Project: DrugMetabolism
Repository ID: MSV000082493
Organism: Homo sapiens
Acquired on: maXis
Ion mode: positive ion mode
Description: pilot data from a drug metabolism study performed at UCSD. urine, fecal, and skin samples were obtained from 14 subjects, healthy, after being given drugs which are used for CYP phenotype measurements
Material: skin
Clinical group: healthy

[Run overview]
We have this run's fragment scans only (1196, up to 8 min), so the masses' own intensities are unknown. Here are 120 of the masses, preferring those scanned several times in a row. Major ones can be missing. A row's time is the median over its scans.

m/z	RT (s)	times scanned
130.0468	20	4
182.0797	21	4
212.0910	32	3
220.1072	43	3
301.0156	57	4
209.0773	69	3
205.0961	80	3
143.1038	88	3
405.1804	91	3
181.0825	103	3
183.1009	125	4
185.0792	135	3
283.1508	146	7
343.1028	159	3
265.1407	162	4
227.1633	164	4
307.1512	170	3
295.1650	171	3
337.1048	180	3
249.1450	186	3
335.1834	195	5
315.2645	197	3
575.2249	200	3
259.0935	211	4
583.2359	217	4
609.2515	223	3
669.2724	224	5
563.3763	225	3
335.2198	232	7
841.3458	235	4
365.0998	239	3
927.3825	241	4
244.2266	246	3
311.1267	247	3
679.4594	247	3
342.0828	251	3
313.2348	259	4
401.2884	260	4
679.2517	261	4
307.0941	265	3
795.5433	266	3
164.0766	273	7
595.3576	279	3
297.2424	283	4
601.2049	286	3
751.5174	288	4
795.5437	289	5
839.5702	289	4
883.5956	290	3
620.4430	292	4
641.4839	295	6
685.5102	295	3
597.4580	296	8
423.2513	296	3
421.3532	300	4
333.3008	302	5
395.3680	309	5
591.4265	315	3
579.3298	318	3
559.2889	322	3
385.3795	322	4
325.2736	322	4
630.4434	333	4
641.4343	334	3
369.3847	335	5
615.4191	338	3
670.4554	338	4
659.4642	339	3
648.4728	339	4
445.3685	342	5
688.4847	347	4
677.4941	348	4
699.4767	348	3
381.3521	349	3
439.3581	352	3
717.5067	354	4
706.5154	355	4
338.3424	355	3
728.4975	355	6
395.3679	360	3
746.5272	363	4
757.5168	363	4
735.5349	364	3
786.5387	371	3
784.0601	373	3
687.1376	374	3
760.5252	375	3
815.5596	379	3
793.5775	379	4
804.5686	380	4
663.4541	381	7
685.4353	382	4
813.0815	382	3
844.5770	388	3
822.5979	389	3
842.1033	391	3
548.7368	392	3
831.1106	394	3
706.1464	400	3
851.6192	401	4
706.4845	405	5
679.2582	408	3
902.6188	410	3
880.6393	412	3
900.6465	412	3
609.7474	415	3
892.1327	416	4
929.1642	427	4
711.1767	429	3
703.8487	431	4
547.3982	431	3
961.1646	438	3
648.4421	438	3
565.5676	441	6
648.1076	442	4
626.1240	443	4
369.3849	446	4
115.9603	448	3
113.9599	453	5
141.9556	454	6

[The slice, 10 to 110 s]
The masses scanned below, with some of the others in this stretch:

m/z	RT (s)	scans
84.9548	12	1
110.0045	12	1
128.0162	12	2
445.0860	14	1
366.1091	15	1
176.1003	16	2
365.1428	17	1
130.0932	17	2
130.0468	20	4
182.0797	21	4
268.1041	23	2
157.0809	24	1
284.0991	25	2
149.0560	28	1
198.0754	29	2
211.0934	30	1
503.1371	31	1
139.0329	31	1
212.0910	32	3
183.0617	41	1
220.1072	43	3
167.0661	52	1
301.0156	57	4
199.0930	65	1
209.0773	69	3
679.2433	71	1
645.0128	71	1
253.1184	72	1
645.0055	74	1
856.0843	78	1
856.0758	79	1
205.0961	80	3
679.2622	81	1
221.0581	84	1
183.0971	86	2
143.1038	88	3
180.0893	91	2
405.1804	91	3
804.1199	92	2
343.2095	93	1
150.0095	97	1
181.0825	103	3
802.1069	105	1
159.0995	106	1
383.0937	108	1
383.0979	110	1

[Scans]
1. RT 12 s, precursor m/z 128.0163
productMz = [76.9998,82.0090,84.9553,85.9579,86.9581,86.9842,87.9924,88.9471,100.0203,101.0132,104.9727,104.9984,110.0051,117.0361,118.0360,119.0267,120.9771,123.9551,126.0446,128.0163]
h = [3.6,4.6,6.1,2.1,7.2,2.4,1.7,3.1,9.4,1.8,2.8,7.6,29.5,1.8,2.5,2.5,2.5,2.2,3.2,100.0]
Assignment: Tentatively Pyrithione, On1ccccc1=S (C5H5NOS, [M+H]+).
Assigned peaks: 100.0203: C4H6NS+; 110.0051: C5H4NS+; 128.0163: C5H6NOS+ (precursor)
Possible structures for C5H5NOS [M+H]+ (probability): Pyrithione, On1ccccc1=S, p=63%; other, p=37%

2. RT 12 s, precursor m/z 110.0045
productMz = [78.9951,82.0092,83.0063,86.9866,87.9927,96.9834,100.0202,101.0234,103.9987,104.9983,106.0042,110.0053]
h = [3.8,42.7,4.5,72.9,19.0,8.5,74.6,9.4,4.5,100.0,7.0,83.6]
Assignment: Appears at about the same time as scan 1, and together they fit one molecule, C5H5NOS, as [M+H]+ there and [M+H-H2O]+ here. That would make the ion C5H4NS+.

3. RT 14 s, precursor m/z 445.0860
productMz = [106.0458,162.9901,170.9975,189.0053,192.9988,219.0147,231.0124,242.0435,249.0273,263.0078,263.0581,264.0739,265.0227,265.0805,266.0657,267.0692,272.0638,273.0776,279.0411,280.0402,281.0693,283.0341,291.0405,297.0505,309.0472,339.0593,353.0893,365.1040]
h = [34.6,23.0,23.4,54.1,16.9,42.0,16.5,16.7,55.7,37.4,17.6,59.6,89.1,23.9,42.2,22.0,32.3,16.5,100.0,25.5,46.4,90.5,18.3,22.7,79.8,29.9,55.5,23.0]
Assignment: Reads as metal adduct ion. This scan alone may not settle the call.

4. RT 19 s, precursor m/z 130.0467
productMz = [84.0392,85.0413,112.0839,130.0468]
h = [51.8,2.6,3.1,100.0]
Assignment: Composition C3H9NNaO3+; not identified further. This scan alone may not settle the call.

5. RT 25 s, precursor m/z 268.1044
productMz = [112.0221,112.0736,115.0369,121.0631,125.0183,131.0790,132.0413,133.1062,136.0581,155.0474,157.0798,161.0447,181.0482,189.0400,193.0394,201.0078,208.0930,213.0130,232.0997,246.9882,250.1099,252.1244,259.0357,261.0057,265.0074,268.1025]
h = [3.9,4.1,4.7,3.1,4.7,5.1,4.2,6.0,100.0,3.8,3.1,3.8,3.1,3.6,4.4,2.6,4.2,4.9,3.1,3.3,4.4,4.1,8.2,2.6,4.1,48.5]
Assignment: Tentatively Adenosine, Nc1ncnc2c1ncn2C1OC(CO)C(O)C1O or a related isomer (C10H13N5O4, [M+H]+). This scan alone may not settle the call.
Possible structures for C10H13N5O4 [M+H]+ (probability): Adenosine, Nc1ncnc2c1ncn2C1OC(CO)C(O)C1O, p=47%; 5-[(6-aminopurin-9-yl)methyl]oxolane-2,3,4-triol, Nc1ncnc2c1ncn2CC1OC(O)C(O)C1O, p=3%; other, p=50%

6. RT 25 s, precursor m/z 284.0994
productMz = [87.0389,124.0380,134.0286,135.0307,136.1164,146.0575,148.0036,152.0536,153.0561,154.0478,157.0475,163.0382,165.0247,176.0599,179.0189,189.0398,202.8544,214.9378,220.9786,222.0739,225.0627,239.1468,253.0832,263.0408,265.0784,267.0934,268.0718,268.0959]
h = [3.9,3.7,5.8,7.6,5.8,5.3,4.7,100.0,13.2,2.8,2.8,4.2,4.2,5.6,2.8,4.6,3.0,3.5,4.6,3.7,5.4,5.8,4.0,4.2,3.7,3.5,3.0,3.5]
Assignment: C10H14N5O5+; most likely C10H13N5O5 as [M+H]+. No structure assigned.
Assigned peaks: 152.0536: C4H10NO5+; 189.0398: C8H5N4O2+

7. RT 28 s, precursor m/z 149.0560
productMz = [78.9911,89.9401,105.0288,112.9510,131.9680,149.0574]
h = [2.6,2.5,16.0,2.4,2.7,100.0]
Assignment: Ion formula probably C7H10NaO2+. This scan alone may not settle the call.

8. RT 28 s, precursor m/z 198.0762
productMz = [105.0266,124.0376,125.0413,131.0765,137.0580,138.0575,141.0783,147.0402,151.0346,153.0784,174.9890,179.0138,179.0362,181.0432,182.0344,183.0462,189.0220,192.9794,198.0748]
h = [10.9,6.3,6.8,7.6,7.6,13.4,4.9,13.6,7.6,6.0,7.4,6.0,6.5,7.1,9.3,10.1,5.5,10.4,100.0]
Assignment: Composition C9H12NO4+; not identified further. This scan alone may not settle the call.

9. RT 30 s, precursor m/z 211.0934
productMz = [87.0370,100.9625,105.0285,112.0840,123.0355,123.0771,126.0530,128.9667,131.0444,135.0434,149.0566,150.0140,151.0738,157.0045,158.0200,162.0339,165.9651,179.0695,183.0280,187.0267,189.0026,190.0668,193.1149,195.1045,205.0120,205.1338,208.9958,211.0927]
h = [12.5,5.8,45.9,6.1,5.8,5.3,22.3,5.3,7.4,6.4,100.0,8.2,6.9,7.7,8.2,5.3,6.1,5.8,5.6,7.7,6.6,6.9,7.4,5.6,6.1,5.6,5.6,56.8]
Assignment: Ion formula probably C9H16NaO4+. This scan alone may not settle the call.
Assigned peaks: 123.0771: C6H12NaO+; 149.0566: C7H10NaO2+; 211.0927: C9H16NaO4+ (precursor)

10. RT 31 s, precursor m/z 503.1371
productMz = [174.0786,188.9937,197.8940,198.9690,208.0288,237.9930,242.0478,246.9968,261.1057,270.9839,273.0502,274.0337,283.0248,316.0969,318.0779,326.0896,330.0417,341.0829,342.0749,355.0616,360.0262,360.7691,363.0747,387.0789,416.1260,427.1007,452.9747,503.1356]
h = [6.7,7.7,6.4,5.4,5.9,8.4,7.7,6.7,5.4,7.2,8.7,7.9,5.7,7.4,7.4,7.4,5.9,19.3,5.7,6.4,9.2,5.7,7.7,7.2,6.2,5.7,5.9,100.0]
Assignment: Neutral losses: C6H10O5 to 341.0829. Formula candidates: C25H29O7P2+, score 0.29.

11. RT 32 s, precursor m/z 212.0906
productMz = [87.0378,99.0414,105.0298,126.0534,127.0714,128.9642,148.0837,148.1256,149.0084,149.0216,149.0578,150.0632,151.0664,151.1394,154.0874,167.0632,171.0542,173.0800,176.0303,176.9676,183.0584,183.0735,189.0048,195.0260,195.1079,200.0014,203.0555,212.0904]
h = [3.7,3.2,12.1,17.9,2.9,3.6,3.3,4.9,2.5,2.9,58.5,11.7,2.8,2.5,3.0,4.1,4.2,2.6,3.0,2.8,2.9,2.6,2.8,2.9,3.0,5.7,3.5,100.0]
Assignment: Ion formula probably C10H14NO4+. This scan alone may not settle the call.
Assigned peaks: 149.0216: C8H5O3+; 149.0578: C9H9O2+; 173.0800: C8H13O4+; 212.0904: C10H14NO4+ (precursor)

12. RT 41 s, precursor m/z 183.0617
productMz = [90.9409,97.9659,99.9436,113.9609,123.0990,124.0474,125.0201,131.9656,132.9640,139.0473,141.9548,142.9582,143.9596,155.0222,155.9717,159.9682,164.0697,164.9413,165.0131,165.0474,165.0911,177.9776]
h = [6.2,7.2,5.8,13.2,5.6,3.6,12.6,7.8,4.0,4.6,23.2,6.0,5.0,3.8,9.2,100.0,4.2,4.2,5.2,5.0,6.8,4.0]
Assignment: Reads as inorganic or metal-containing ion.

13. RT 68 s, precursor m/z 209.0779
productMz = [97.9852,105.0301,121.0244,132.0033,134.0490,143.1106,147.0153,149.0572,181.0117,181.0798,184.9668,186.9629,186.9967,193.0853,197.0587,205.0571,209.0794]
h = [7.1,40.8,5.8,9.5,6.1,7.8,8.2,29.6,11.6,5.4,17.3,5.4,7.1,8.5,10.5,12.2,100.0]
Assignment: Ion formula probably C9H14NaO4+. This scan alone may not settle the call.

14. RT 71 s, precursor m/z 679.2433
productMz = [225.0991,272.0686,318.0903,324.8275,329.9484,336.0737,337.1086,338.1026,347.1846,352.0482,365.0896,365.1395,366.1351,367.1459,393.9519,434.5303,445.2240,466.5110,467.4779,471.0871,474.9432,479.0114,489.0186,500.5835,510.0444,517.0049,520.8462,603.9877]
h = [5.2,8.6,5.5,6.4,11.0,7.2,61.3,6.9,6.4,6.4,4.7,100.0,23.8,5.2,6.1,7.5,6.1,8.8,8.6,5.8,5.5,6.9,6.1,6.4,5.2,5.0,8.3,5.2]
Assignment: Ion formula probably C35H35N8O5S+. This scan alone may not settle the call.
Possible structures for C35H34N8O5S [M+H]+ (probability): [C-]#[N+]C(=Cc1cc2c(s1)-c1ccc(N(C)CCOC(=O)NCc3ccc(COc4nc(N)nc5nc[nH]c45)cc3)cc1C2(C)C)C(=O)OC, p=19%; COC(=O)C(C#N)=Cc1cc2c(s1)-c1ccc(N(C)CCOC(=O)NCc3ccc(COc4nc(N)nc5nc[nH]c45)cc3)cc1C2(C)C, p=8%; other, p=73%

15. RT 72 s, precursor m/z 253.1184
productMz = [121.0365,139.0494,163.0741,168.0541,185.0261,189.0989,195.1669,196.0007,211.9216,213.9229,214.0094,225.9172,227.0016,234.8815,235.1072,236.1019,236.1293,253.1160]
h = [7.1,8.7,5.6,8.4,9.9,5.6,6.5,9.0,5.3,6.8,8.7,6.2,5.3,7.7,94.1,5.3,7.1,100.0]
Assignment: Neutral losses: H2O to 235.1072. Formula candidates: C12H17N2O4+, score 0.54. The first would be C12H16N2O4 as [M+H]+. Assuming C12H17N2O4+: fragment formulas: 235.1072 C12H15N2O3+, 163.0741 C10H11O2+, 139.0494 C6H7N2O2+.

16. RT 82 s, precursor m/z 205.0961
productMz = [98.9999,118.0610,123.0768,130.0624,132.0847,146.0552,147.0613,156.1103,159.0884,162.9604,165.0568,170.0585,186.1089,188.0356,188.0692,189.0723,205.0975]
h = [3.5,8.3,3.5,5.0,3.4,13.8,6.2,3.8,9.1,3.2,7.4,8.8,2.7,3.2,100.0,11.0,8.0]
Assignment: Likely Tryptophan, NC(Cc1c[nH]c2ccccc12)C(=O)O (C11H12N2O2, [M+H]+). Class: Indoles and derivatives. This scan alone may not settle the call.
Assigned peaks: 170.0585: C11H8NO+; 188.0692: C11H10NO2+; 205.0975: C11H13N2O2+ (precursor)
Possible structures for C11H12N2O2 [M+H]+ (probability): Tryptophan, NC(Cc1c[nH]c2ccccc12)C(=O)O, p=72%; other, p=28%

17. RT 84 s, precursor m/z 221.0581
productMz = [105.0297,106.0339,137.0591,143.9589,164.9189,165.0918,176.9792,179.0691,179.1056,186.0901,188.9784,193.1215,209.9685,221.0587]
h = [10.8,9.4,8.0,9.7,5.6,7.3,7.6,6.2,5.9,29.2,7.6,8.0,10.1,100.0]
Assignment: Composition C10H10ClN4+; not identified further. This scan alone may not settle the call.

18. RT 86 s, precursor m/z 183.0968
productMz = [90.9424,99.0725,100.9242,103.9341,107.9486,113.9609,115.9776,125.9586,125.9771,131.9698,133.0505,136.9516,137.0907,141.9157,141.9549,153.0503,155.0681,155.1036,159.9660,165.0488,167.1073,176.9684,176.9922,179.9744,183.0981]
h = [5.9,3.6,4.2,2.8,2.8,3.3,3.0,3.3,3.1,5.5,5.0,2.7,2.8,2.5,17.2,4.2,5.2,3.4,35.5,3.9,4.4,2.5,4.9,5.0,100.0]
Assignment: Reads as inorganic or metal-containing ion. This scan alone may not settle the call.

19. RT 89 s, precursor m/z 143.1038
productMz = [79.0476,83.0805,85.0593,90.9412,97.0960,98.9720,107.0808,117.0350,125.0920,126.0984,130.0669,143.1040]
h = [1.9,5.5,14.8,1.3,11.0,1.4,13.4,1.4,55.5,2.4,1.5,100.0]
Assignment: Ion formula probably C6H16NaO2+. Another ion of the same compound would help confirm this.
Assigned peaks: 125.0920: C6H14NaO+; 143.1040: C6H16NaO2+ (precursor)

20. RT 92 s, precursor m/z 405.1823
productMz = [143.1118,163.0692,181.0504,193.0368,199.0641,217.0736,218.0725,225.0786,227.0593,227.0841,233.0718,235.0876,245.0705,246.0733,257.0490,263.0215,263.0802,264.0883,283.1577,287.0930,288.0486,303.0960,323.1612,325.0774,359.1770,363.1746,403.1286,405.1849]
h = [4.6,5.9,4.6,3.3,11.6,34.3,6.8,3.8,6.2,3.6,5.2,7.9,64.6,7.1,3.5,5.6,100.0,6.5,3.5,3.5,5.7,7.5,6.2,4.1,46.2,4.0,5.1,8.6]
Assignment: Ion formula probably C24H25N2O4+. This scan alone may not settle the call.
Assigned peaks: 163.0692: C5H11N2O4+; 181.0504: C9H9O4+; 217.0736: C15H9N2+; 233.0718: C15H9N2O+; 235.0876: C15H11N2O+; 245.0705: C16H9N2O+; 263.0802: C16H11N2O2+; 323.1612: C21H23O3+; 359.1770: C23H23N2O2+

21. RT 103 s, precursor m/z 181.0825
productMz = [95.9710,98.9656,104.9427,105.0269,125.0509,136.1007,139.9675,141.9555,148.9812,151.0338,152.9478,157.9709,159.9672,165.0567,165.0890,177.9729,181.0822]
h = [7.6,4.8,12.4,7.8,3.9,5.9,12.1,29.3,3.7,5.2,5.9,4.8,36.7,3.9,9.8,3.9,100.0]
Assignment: Reads as inorganic or metal-containing ion. This scan alone may not settle the call.

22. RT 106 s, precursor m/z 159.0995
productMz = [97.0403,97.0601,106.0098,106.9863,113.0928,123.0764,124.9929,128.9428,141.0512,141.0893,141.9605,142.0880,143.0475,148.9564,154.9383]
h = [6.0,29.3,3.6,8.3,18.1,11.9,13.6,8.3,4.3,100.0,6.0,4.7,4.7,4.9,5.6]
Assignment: Ion formula probably C6H16NaO3+. Another ion of the same compound would help confirm this.
Assigned peaks: 141.0893: C6H14NaO2+

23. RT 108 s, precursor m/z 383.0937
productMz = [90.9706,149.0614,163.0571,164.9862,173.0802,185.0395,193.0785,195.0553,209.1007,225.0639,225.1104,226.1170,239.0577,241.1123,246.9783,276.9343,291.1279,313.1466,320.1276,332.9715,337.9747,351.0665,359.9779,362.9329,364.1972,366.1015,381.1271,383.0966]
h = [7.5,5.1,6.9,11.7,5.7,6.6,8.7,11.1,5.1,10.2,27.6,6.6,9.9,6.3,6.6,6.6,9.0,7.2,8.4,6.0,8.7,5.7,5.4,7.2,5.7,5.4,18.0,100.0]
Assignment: Ion formula probably C15H20NaO10+. This scan alone may not settle the call.

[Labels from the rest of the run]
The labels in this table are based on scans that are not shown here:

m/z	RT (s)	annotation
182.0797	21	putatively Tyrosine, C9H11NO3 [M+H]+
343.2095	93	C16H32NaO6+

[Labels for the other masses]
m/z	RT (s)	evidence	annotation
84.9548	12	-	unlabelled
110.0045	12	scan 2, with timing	probably [M+H-H2O]+ of the molecule that gives 128.0162 (tentatively Pyrithione)
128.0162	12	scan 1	tentatively Pyrithione, C5H5NOS [M+H]+
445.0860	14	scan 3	probably a metal adduct ion
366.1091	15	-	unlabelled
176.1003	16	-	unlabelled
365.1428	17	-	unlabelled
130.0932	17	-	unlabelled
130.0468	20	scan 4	probably C3H9NNaO3+
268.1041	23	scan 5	tentatively Adenosine or an isomer, C10H13N5O4 [M+H]+
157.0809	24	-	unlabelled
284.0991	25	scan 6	probably C10H13N5O5 [M+H]+
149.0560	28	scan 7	tentatively C7H10NaO2+
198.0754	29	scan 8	probably C9H12NO4+
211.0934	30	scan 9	tentatively C9H16NaO4+
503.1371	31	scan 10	unlabelled
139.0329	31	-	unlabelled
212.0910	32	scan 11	tentatively C10H14NO4+
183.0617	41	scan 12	probably an inorganic or metal-containing ion
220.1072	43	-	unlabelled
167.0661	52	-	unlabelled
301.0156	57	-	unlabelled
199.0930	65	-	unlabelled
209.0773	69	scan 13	tentatively C9H14NaO4+
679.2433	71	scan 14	tentatively C35H35N8O5S+
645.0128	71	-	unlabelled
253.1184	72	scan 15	unlabelled
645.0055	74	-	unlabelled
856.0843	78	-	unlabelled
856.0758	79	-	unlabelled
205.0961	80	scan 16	likely Tryptophan, C11H12N2O2 [M+H]+
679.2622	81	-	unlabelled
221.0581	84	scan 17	probably C10H10ClN4+
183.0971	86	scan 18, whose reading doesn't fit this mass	unlabelled
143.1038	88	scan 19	tentatively C6H16NaO2+
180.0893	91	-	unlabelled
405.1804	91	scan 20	tentatively C24H25N2O4+
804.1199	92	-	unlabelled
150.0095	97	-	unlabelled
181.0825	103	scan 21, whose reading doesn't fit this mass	unlabelled
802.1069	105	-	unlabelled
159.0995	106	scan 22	tentatively C6H16NaO3+
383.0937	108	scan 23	tentatively C15H20NaO10+
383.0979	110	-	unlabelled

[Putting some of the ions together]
- At 12 s, 2 masses probably come from one molecule, tentatively Pyrithione (C5H5NOS): 128.0162 [M+H]+ and 110.0045 [M+H-H2O]+.